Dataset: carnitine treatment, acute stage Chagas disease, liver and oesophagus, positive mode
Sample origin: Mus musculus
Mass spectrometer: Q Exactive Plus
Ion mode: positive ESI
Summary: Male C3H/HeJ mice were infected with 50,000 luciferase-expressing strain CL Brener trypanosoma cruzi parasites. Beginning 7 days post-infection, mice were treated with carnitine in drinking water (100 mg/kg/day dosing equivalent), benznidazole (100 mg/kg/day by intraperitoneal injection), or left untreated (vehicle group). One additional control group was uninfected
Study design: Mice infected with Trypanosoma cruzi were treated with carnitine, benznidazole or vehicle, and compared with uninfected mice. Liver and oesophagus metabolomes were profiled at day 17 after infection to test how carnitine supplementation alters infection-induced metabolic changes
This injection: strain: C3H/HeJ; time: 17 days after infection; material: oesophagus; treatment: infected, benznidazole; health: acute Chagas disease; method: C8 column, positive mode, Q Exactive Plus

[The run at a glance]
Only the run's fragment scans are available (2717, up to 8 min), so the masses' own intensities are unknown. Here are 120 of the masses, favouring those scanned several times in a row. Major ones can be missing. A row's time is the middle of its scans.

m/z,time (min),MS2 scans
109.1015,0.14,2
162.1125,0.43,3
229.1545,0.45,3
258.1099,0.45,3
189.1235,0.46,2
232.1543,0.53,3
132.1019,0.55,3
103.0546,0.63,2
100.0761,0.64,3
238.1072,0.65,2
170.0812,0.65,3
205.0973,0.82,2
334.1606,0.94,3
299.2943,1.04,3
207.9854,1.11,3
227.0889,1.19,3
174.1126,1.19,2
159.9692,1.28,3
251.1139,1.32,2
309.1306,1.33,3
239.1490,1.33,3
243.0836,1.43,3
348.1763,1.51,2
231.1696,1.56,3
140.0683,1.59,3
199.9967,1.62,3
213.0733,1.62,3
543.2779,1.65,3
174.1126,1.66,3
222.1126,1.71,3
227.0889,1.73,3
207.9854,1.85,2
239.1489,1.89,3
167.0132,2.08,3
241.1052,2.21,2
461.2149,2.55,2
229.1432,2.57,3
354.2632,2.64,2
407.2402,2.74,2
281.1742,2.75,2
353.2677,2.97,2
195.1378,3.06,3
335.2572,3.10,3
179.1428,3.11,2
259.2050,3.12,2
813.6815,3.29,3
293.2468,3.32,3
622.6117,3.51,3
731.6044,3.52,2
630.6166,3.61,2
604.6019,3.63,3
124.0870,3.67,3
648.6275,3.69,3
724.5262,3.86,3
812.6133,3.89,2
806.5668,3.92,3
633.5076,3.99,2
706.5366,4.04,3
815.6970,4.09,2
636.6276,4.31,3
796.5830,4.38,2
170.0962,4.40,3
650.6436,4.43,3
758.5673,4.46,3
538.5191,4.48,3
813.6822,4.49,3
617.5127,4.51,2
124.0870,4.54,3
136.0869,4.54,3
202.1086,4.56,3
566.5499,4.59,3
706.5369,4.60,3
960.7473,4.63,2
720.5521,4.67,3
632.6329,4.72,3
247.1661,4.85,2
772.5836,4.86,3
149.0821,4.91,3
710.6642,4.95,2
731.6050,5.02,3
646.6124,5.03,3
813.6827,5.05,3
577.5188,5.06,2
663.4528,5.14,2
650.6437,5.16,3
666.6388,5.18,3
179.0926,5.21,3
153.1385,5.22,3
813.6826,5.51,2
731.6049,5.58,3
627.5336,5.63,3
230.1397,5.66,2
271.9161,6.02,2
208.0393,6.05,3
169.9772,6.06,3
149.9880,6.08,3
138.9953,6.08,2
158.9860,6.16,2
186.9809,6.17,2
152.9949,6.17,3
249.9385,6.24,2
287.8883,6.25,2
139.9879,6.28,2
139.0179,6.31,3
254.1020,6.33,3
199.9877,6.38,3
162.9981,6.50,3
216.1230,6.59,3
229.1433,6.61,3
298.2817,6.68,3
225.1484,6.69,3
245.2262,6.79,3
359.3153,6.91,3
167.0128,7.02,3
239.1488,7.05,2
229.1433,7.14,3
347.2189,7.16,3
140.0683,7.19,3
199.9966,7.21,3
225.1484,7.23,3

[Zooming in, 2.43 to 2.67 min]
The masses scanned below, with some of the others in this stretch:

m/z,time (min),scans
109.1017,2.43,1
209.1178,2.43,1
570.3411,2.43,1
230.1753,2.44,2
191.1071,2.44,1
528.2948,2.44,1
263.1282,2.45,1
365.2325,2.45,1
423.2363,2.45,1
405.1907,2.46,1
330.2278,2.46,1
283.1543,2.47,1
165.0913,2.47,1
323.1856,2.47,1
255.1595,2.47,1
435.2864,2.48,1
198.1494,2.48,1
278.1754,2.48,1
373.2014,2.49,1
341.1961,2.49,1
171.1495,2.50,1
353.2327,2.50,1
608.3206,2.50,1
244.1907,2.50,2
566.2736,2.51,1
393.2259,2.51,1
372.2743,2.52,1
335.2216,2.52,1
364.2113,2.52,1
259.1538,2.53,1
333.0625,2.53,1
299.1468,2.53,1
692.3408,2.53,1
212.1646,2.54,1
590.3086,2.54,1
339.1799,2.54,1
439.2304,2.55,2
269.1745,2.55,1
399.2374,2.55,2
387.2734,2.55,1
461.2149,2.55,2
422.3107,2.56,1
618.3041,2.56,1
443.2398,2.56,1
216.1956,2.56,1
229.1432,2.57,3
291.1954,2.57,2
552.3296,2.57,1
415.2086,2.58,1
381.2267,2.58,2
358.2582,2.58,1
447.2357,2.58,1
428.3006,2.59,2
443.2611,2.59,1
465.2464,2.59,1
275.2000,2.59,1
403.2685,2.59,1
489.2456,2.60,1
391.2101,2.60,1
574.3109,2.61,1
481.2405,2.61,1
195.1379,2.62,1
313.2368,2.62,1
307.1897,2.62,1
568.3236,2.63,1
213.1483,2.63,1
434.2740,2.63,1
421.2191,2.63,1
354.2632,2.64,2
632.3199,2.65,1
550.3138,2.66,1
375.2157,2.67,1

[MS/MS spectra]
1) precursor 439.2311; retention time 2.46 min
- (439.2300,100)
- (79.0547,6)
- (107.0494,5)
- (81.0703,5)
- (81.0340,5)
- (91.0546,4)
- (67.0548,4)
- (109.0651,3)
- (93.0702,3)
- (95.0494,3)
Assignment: Small ions: 109.0651 C7H9O+, 107.0494 C7H7O+, 95.0494 C6H7O+, 93.0702 C7H9+, 91.0546 C7H7+, 81.0703 C6H9+, 81.0340 C5H5O+, 79.0547 C6H7+, 67.0548 C5H7+. Commonly read as 91.0546 (benzyl or tropylium), though other structures fit.

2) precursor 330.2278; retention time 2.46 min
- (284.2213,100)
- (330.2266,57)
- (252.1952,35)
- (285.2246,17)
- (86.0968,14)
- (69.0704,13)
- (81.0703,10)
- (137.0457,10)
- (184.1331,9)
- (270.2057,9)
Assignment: C17H32NO5+; most likely C17H31NO5 as [M+H]+. No structure assigned.
Peaks: 330.2266 precursor | 284.2213 C16H30NO3+ (CH2O2 lost) | 270.2057 C15H28NO3+ (C2H4O2 lost) | 252.1952 C15H26NO2+ (C2H6O3 lost) | 184.1331 C10H18NO2+ (C7H14O3 lost) | 137.0457 C4H9O5+ (C13H23N lost) | 86.0968 C5H12N+ | 81.0703 C6H9+ | 69.0704 C5H9+

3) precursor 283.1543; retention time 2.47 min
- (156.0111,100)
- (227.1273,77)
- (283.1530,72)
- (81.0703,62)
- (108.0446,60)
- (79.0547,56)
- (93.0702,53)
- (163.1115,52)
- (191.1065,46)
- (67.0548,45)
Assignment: Ion formula probably C15H23O5+.
Peaks: 283.1530 precursor | 227.1273 C12H19O4+ (C3H4O lost) | 191.1065 C12H15O2+ (C3H8O3 lost) | 163.1115 C11H15O+ (C4H8O4 lost) | 93.0702 C7H9+ (C8H14O5 lost) | 81.0703 C6H9+ | 79.0547 C6H7+ | 67.0548 C5H7+

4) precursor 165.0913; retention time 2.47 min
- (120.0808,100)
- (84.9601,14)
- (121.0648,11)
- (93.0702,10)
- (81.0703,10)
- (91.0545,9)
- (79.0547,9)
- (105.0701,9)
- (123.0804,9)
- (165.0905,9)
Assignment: Small ions: 120.0808 C8H10N+, 105.0701 C8H9+, 93.0702 C7H9+, 91.0545 C7H7+, 81.0703 C6H9+, 79.0547 C6H7+. Commonly read as 120.0808 (phenylalanine immonium), though other structures fit.

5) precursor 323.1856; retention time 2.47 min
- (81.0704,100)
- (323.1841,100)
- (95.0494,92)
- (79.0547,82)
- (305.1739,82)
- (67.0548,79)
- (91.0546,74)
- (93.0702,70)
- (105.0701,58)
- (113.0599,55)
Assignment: Composition C18H27O5+; not identified further.
Peaks: 323.1841 precursor | 113.0599 C6H9O2+ | 105.0701 C8H9+ | 95.0494 C6H7O+ | 93.0702 C7H9+ | 91.0546 C7H7+ | 81.0704 C6H9+ | 79.0547 C6H7+ | 67.0548 C5H7+

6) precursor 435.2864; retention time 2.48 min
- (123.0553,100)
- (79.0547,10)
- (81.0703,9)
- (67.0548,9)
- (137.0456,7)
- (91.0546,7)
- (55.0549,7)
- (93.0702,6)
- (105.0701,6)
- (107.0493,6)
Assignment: Small ions: 107.0493 C7H7O+, 105.0701 C8H9+, 93.0702 C7H9+, 91.0546 C7H7+, 81.0703 C6H9+, 79.0547 C6H7+, 67.0548 C5H7+, 55.0549 C4H7+.

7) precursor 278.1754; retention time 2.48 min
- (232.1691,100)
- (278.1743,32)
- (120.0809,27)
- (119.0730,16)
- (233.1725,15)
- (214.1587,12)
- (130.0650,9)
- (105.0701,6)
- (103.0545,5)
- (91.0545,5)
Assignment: C16H24NO3+; most likely C16H23NO3 as [M+H]+. No structure assigned.
Ranked candidates for C16H23NO3 [M+H]+: CCCCCC(=O)CNC(Cc1ccccc1)C(=O)O (in silico) (0.18) | other (0.82)
Peaks: 278.1743 precursor | 232.1691 C15H22NO+ (CH2O2 lost) | 214.1587 C15H20N+ (CH2O2 + H2O lost) | 130.0650 C9H8N+ (C7H16O3 lost) | 120.0809 C8H10N+ (C8H14O3 lost) | 119.0730 C8H9N+• | 105.0701 C8H9+ (C8H15NO3 lost) | 103.0545 C8H7+ (C8H17NO3 lost) | 91.0545 C7H7+ (C9H17NO3 lost)

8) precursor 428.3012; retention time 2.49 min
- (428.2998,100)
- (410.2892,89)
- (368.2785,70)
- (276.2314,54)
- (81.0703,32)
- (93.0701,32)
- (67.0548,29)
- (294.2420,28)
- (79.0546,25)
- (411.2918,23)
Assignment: Composition C23H42NO6+; not identified further.
Peaks: 428.2998 precursor | 410.2892 C23H40NO5+ (H2O lost) | 294.2420 C18H32NO2+ (C5H10O4 lost) | 93.0701 C7H9+ | 81.0703 C6H9+ | 79.0546 C6H7+ | 67.0548 C5H7+

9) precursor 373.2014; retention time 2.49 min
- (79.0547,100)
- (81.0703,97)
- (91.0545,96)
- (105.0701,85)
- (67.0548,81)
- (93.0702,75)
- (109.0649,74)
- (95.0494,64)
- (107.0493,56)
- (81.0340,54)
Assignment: Small ions: 109.0649 C7H9O+, 107.0493 C7H7O+, 105.0701 C8H9+, 95.0494 C6H7O+, 93.0702 C7H9+, 91.0545 C7H7+, 81.0703 C6H9+, 81.0340 C5H5O+, 79.0547 C6H7+, 67.0548 C5H7+. Commonly read as 91.0545 (benzyl or tropylium), though other structures fit. Ranked ion formulas (unconfirmed): C23H25N4O+ 0.14.

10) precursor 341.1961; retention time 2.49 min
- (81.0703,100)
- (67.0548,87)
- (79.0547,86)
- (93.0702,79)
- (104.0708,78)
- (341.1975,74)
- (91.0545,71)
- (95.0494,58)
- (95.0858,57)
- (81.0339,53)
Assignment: Composition C18H29O6+; not identified further.
Peaks: 341.1975 precursor | 95.0858 C7H11+ | 95.0494 C6H7O+ | 93.0702 C7H9+ | 91.0545 C7H7+ | 81.0703 C6H9+ | 81.0339 C5H5O+ | 79.0547 C6H7+ | 67.0548 C5H7+

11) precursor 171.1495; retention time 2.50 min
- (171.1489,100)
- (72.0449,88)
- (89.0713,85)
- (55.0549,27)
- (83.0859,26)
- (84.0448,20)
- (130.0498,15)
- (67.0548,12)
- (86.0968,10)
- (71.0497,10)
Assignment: C9H19N2O+; most likely C9H18N2O as [M+H]+. No structure assigned.
Peaks: 171.1489 precursor | 89.0713 C3H9N2O+ (C6H10 lost) | 86.0968 C5H12N+ (C4H7NO lost) | 84.0448 C4H6NO+ (C5H13N lost) | 83.0859 C6H11+ (C3H8N2O lost) | 72.0449 C3H6NO+ (C6H13N lost) | 71.0497 C4H7O+ (C5H12N2 lost) | 67.0548 C5H7+ (C4H12N2O lost) | 55.0549 C4H7+ (C5H12N2O lost)

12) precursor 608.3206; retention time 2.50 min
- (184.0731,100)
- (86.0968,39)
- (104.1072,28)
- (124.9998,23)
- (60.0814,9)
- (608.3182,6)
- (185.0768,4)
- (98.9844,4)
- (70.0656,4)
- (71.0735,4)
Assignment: Small ions: 104.1072 C5H14NO+, 86.0968 C5H12N+, 60.0814 C3H10N+. Commonly read as 104.1072 (choline), though other structures fit.

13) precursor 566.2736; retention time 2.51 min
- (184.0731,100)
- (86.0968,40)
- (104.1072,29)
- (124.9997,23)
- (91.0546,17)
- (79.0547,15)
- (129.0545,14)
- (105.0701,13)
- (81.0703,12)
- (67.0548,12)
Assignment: Ion formula probably C25H45NO11P+.
Peaks: 184.0731 C5H15NO4P+ | 129.0545 C6H9O3+ | 124.9997 C2H6O4P+ | 105.0701 C8H9+ | 104.1072 C5H14NO+ | 91.0546 C7H7+ | 86.0968 C5H12N+ | 81.0703 C6H9+ | 79.0547 C6H7+ | 67.0548 C5H7+

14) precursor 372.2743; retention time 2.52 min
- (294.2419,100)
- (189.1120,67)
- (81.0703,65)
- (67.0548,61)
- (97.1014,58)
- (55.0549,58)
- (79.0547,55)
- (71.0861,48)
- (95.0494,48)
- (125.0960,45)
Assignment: C20H38NO5+; most likely C20H34O5 as [M+NH4]+. No structure assigned.
Ranked candidates for C20H34O5 [M+NH4]+: alprostadil, CCCCCC(O)C=CC1C(O)CC(=O)C1CCCCCCC(=O)O (0.39) | 6-beta-Prostaglandin I1, CCCCCC(O)C=CC1C(O)CC2OC(CCCCC(=O)O)CC21 (0.05) | Prostaglandin H1, CCCCCC(O)C=CC1C2CC(OO2)C1CCCCCCC(=O)O (0.04) | other (0.52)
Peaks: 189.1120 C9H17O4+ (C11H21NO lost) | 125.0960 C8H13O+ | 97.1014 C7H13+ | 95.0494 C6H7O+ | 81.0703 C6H9+ | 79.0547 C6H7+ | 71.0861 C5H11+ | 67.0548 C5H7+ | 55.0549 C4H7+

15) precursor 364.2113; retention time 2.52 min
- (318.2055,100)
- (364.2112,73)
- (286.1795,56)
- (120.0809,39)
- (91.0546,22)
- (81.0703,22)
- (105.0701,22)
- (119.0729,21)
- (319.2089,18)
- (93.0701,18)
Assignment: C20H30NO5+; most likely C20H29NO5 as [M+H]+. No structure assigned. Class: Carboxylic acids and derivatives.
Peaks: 364.2112 precursor | 318.2055 C19H28NO3+ (CH2O2 lost) | 286.1795 C18H24NO2+ (C2H6O3 lost) | 120.0809 C8H10N+ | 119.0729 C8H9N+• | 105.0701 C8H9+ | 93.0701 C7H9+ | 91.0546 C7H7+ | 81.0703 C6H9+

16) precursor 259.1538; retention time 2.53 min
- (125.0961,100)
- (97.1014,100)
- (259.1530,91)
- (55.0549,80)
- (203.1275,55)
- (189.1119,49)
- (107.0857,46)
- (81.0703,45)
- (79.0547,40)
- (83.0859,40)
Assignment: C13H23O5+; most likely C13H22O5 as [M+H]+. No structure assigned.
Ranked candidates for C13H22O5 [M+H]+: COC(=O)CCCCCCCC(=O)OCC1CO1 (in silico) (0.05) | 9-[(3-methyloxiran-2-yl)methoxy]-9-oxononanoic acid, CC1OC1COC(=O)CCCCCCCC(=O)O (0.04) | 10-(oxiran-2-ylmethoxy)-10-oxodecanoic acid, O=C(O)CCCCCCCCC(=O)OCC1CO1 (0.03) | other (0.88)
Peaks: 259.1530 precursor | 203.1275 C10H19O4+ (C3H4O lost) | 189.1119 C9H17O4+ (C4H6O lost) | 125.0961 C8H13O+ (C5H10O4 lost) | 107.0857 C8H11+ (C5H12O5 lost) | 97.1014 C7H13+ (C6H10O5 lost) | 83.0859 C6H11+ (C7H12O5 lost) | 81.0703 C6H9+ (C7H14O5 lost) | 79.0547 C6H7+ (C7H16O5 lost) | 55.0549 C4H7+

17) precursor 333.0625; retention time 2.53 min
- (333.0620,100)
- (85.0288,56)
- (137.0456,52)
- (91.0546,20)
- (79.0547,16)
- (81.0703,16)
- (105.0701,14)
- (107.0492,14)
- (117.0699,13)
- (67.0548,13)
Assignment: Small ions: 117.0699 C9H9+, 107.0492 C7H7O+, 105.0701 C8H9+, 91.0546 C7H7+, 85.0288 C4H5O2+, 81.0703 C6H9+, 79.0547 C6H7+, 67.0548 C5H7+. Commonly read as 91.0546 (benzyl or tropylium), though other structures fit.

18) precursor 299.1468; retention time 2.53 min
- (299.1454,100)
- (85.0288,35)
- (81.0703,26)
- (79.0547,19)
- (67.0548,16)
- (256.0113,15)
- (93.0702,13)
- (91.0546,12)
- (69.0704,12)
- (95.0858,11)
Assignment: Small ions: 95.0858 C7H11+, 93.0702 C7H9+, 91.0546 C7H7+, 85.0288 C4H5O2+, 81.0703 C6H9+, 79.0547 C6H7+, 69.0704 C5H9+, 67.0548 C5H7+. Commonly read as 91.0546 (benzyl or tropylium), though other structures fit.

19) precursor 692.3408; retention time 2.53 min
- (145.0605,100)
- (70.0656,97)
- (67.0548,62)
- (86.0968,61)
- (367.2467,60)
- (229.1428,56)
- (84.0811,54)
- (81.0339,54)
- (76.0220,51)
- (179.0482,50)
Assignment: Small ions: 145.0605 C5H9N2O3+, 86.0968 C5H12N+, 84.0811 C5H10N+, 81.0339 C5H5O+, 70.0656 C4H8N+, 67.0548 C5H7+. Commonly read as 84.0811 (lysine or pipecolate immonium), 70.0656 (proline immonium), though other structures fit.

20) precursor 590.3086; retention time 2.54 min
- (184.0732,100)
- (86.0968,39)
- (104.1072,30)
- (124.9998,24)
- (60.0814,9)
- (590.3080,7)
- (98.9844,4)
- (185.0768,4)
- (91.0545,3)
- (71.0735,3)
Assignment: Ion formula probably C28H49NO10P+.
Peaks: 590.3080 precursor | 184.0732 C5H15NO4P+ | 124.9998 C2H6O4P+ | 104.1072 C5H14NO+ | 86.0968 C5H12N+ | 60.0814 C3H10N+

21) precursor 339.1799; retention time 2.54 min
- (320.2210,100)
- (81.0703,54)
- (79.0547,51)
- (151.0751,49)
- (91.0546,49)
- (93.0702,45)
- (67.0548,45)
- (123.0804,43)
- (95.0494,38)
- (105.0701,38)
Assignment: Small ions: 105.0701 C8H9+, 95.0494 C6H7O+, 93.0702 C7H9+, 91.0546 C7H7+, 81.0703 C6H9+, 79.0547 C6H7+, 67.0548 C5H7+. Commonly read as 91.0546 (benzyl or tropylium), though other structures fit.

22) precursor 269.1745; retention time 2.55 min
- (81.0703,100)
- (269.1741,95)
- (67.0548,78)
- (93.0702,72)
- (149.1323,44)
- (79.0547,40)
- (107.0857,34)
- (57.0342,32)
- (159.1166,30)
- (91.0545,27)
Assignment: Composition C15H25O4+; not identified further.
Peaks: 269.1741 precursor | 159.1166 C12H15+ | 149.1323 C11H17+ (C4H8O4 lost) | 107.0857 C8H11+ (C7H14O4 lost) | 93.0702 C7H9+ (C8H16O4 lost) | 91.0545 C7H7+ (C8H18O4 lost) | 81.0703 C6H9+ (C9H16O4 lost) | 79.0547 C6H7+ (C9H18O4 lost) | 67.0548 C5H7+ | 57.0342 C3H5O+

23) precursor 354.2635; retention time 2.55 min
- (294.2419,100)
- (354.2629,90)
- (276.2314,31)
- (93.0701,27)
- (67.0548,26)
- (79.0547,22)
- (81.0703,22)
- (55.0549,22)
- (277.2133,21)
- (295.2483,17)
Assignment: Composition C20H36NO4+; not identified further.
Peaks: 354.2629 precursor | 93.0701 C7H9+ | 81.0703 C6H9+ | 79.0547 C6H7+ | 67.0548 C5H7+ | 55.0549 C4H7+

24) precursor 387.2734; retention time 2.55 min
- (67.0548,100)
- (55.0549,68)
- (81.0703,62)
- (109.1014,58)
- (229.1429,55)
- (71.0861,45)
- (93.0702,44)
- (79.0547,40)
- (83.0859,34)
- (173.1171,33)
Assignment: C21H39O6+; most likely C21H38O6 as [M+H]+. No structure assigned.
Peaks: 229.1429 C12H21O4+ (C9H18O2 lost) | 173.1171 C9H17O3+ | 109.1014 C8H13+ | 93.0702 C7H9+ | 83.0859 C6H11+ | 81.0703 C6H9+ | 79.0547 C6H7+ | 71.0861 C5H11+ | 67.0548 C5H7+ | 55.0549 C4H7+

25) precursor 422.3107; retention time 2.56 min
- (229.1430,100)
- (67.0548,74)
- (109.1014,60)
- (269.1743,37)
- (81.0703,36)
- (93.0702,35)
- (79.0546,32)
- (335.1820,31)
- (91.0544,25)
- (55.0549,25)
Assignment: A weak lead: MG 18:1;O3, C21H40O7, [M+NH4]+.
Peaks: 229.1430 C12H21O4+ | 109.1014 C8H13+ | 93.0702 C7H9+ | 91.0544 C7H7+ | 81.0703 C6H9+ | 79.0546 C6H7+ | 67.0548 C5H7+ | 55.0549 C4H7+

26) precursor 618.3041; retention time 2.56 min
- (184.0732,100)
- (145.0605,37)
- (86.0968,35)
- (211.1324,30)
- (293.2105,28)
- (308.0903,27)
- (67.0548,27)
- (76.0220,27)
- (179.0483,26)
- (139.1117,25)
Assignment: Small ions: 145.0605 C5H9N2O3+, 86.0968 C5H12N+, 67.0548 C5H7+. Ranked ion formulas (unconfirmed): C28H48N3O10S+ 0.14.

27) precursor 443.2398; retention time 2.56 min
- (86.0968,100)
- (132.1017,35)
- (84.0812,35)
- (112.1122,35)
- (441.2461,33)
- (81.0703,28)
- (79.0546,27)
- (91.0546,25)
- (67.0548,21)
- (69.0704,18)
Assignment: Comes out with scan 25, and together they fit one molecule, C21H40O7, as [M+NH4]+ there and [M+K]+ here. Without that clue: Small ions: 112.1122 C7H14N+, 91.0546 C7H7+, 86.0968 C5H12N+, 84.0812 C5H10N+, 81.0703 C6H9+, 79.0546 C6H7+, 69.0704 C5H9+, 67.0548 C5H7+. Commonly read as 91.0546 (benzyl or tropylium), 86.0968 (leucine or isoleucine immonium), 84.0812 (lysine or pipecolate immonium), though other structures fit.

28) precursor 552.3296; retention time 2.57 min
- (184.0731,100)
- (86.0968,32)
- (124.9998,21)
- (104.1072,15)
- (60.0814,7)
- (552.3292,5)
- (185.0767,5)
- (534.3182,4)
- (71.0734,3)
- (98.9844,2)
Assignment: A weak lead: LPC 18:2;O2, C26H50NO9P, [M+H]+.
Peaks: 552.3292 precursor | 184.0731 C5H15NO4P+ | 124.9998 C2H6O4P+ | 104.1072 C5H14NO+ | 86.0968 C5H12N+ | 60.0814 C3H10N+

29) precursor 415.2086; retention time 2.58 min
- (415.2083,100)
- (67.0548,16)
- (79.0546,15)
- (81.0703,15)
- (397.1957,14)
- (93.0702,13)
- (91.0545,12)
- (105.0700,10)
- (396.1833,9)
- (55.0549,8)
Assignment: C22H32NaO6+; most likely C22H32O6 as [M+Na]+. No structure assigned.
Peaks: 415.2083 precursor | 105.0700 C8H9+ | 93.0702 C7H9+ | 91.0545 C7H7+ | 81.0703 C6H9+ | 79.0546 C6H7+ | 67.0548 C5H7+ | 55.0549 C4H7+

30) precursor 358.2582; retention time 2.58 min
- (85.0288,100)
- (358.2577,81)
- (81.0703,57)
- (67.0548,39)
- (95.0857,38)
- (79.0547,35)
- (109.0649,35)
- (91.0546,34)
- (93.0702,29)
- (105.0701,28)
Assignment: Level 3: CAR 12:1;O | C19H35NO5 | [M+H]+. Only the carbons, unsaturation and extra oxygens of the chain are known.
Peaks: 358.2577 precursor | 109.0649 C7H9O+ | 105.0701 C8H9+ | 95.0857 C7H11+ | 93.0702 C7H9+ | 91.0546 C7H7+ | 85.0288 C4H5O2+ | 81.0703 C6H9+ | 79.0547 C6H7+ | 67.0548 C5H7+

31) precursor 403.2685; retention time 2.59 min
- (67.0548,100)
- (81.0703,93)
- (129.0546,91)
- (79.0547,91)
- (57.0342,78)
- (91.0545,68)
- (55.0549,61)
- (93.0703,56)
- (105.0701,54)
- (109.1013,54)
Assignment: Ion formula probably C21H39O7+.
Peaks: 129.0546 C6H9O3+ | 109.1013 C8H13+ | 105.0701 C8H9+ | 93.0703 C7H9+ | 91.0545 C7H7+ | 81.0703 C6H9+ | 79.0547 C6H7+ | 67.0548 C5H7+ | 57.0342 C3H5O+ | 55.0549 C4H7+

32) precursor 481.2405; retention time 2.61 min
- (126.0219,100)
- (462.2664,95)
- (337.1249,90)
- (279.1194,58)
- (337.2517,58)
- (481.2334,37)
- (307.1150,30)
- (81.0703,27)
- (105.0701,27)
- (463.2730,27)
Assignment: Small ions: 105.0701 C8H9+, 81.0703 C6H9+.

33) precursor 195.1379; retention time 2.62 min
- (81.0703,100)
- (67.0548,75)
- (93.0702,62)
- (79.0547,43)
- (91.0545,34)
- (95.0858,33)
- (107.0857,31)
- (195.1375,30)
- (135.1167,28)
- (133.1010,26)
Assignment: Composition C12H19O2+; not identified further.
Peaks: 195.1375 precursor | 135.1167 C10H15+ (C2H4O2 lost) | 133.1010 C10H13+ (C2H6O2 lost) | 107.0857 C8H11+ (C4H8O2 lost) | 95.0858 C7H11+ (C5H8O2 lost) | 93.0702 C7H9+ (C5H10O2 lost) | 91.0545 C7H7+ (C5H12O2 lost) | 81.0703 C6H9+ (C6H10O2 lost) | 79.0547 C6H7+ (C6H12O2 lost) | 67.0548 C5H7+ (C7H12O2 lost)

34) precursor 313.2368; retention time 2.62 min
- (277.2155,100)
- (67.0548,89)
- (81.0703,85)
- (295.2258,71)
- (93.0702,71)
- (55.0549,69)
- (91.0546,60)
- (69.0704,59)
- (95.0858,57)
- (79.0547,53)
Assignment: Composition C18H33O4+; not identified further.
Peaks: 277.2155 C18H29O2+ (2 H2O lost) | 95.0858 C7H11+ | 93.0702 C7H9+ | 91.0546 C7H7+ | 81.0703 C6H9+ | 79.0547 C6H7+ | 69.0704 C5H9+ | 67.0548 C5H7+ | 55.0549 C4H7+

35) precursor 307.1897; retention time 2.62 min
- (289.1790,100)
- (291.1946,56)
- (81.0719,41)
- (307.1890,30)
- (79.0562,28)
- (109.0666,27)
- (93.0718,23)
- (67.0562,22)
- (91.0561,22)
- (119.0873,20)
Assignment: Composition C18H27O4+; not identified further. Much of the strong signal is not assigned to this ion.

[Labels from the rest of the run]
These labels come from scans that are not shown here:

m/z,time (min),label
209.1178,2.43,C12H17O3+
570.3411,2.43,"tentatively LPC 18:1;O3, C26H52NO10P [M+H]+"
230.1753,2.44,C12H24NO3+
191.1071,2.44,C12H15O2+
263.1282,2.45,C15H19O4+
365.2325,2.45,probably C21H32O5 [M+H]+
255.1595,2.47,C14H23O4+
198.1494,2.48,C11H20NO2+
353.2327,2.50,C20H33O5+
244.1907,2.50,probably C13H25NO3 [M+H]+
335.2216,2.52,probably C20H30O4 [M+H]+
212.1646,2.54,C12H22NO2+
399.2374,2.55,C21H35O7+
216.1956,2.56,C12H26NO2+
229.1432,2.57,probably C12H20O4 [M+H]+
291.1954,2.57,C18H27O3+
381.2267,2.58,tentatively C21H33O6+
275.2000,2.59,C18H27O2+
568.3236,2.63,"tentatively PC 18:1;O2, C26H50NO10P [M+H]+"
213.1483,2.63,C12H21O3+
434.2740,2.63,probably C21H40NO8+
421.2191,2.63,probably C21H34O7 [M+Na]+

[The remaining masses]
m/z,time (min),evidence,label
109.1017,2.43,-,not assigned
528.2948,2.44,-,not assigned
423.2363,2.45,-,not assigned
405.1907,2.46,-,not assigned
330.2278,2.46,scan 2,probably C17H31NO5 [M+H]+
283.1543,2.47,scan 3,tentatively C15H23O5+
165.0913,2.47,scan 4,not assigned
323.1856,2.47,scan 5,C18H27O5+
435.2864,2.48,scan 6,not assigned
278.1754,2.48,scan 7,probably C16H23NO3 [M+H]+
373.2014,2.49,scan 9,not assigned
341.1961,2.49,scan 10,C18H29O6+
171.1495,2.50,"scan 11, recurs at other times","probably C9H18N2O [M+H]+ (perhaps background, or a peak's tail)"
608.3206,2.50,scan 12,not assigned
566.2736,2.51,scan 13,tentatively C25H45NO11P+
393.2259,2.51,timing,probably [M+H]+ of the molecule that gives 415.2086 (C22H32O6)
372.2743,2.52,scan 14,probably C20H34O5 [M+NH4]+
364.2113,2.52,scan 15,probably C20H29NO5 [M+H]+
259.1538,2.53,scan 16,probably C13H22O5 [M+H]+
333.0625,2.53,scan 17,not assigned
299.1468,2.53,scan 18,not assigned
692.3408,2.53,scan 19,not assigned
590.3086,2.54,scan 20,tentatively C28H49NO10P+
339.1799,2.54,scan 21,not assigned
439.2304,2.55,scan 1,not assigned
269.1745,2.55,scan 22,C15H25O4+
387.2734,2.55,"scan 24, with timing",probably [M+H-H2O]+ of the molecule that gives 422.3107 (tentatively MG 18:1;O3)
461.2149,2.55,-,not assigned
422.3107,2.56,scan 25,"tentatively MG 18:1;O3, C21H40O7 [M+NH4]+"
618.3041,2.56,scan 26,not assigned
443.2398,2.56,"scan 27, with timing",probably [M+K]+ of the molecule that gives 422.3107 (tentatively MG 18:1;O3)
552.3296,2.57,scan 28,"tentatively LPC 18:2;O2, C26H50NO9P [M+H]+"
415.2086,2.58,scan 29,probably C22H32O6 [M+Na]+
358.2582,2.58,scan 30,"CAR 12:1;O, C19H35NO5 [M+H]+"
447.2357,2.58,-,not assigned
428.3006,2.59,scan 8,C23H42NO6+
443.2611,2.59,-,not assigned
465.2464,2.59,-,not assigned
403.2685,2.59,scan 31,tentatively C21H39O7+
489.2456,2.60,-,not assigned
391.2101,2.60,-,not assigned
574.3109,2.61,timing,probably [M+Na]+ of the molecule that gives 552.3296 (tentatively LPC 18:2;O2)
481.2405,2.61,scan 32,not assigned
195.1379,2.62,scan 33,C12H19O2+
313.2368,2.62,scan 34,C18H33O4+
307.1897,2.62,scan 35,probably C18H27O4+ (the spectrum may be mixed)
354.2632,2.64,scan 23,C20H36NO4+
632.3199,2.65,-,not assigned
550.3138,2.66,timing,probably [M+H-H2O]+ of the molecule that gives 568.3236 (tentatively PC 18:1;O2)
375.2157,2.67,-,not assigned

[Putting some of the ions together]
- At 2.56 min, 3 masses probably come from one molecule, tentatively MG 18:1;O3 (C21H40O7): 422.3107 [M+NH4]+, 443.2398 [M+K]+ and 387.2734 [M+H-H2O]+.
- At 2.57 min, 2 masses probably come from one molecule, tentatively LPC 18:2;O2 (C26H50NO9P): 552.3296 [M+H]+ and 574.3109 [M+Na]+.
- At 2.58 min, 2 masses probably come from one molecule, C22H32O6: 415.2086 [M+Na]+ and 393.2259 [M+H]+.
- At 2.63 min, 2 masses probably come from one molecule, tentatively PC 18:1;O2 (C26H50NO10P): 568.3236 [M+H]+ and 550.3138 [M+H-H2O]+.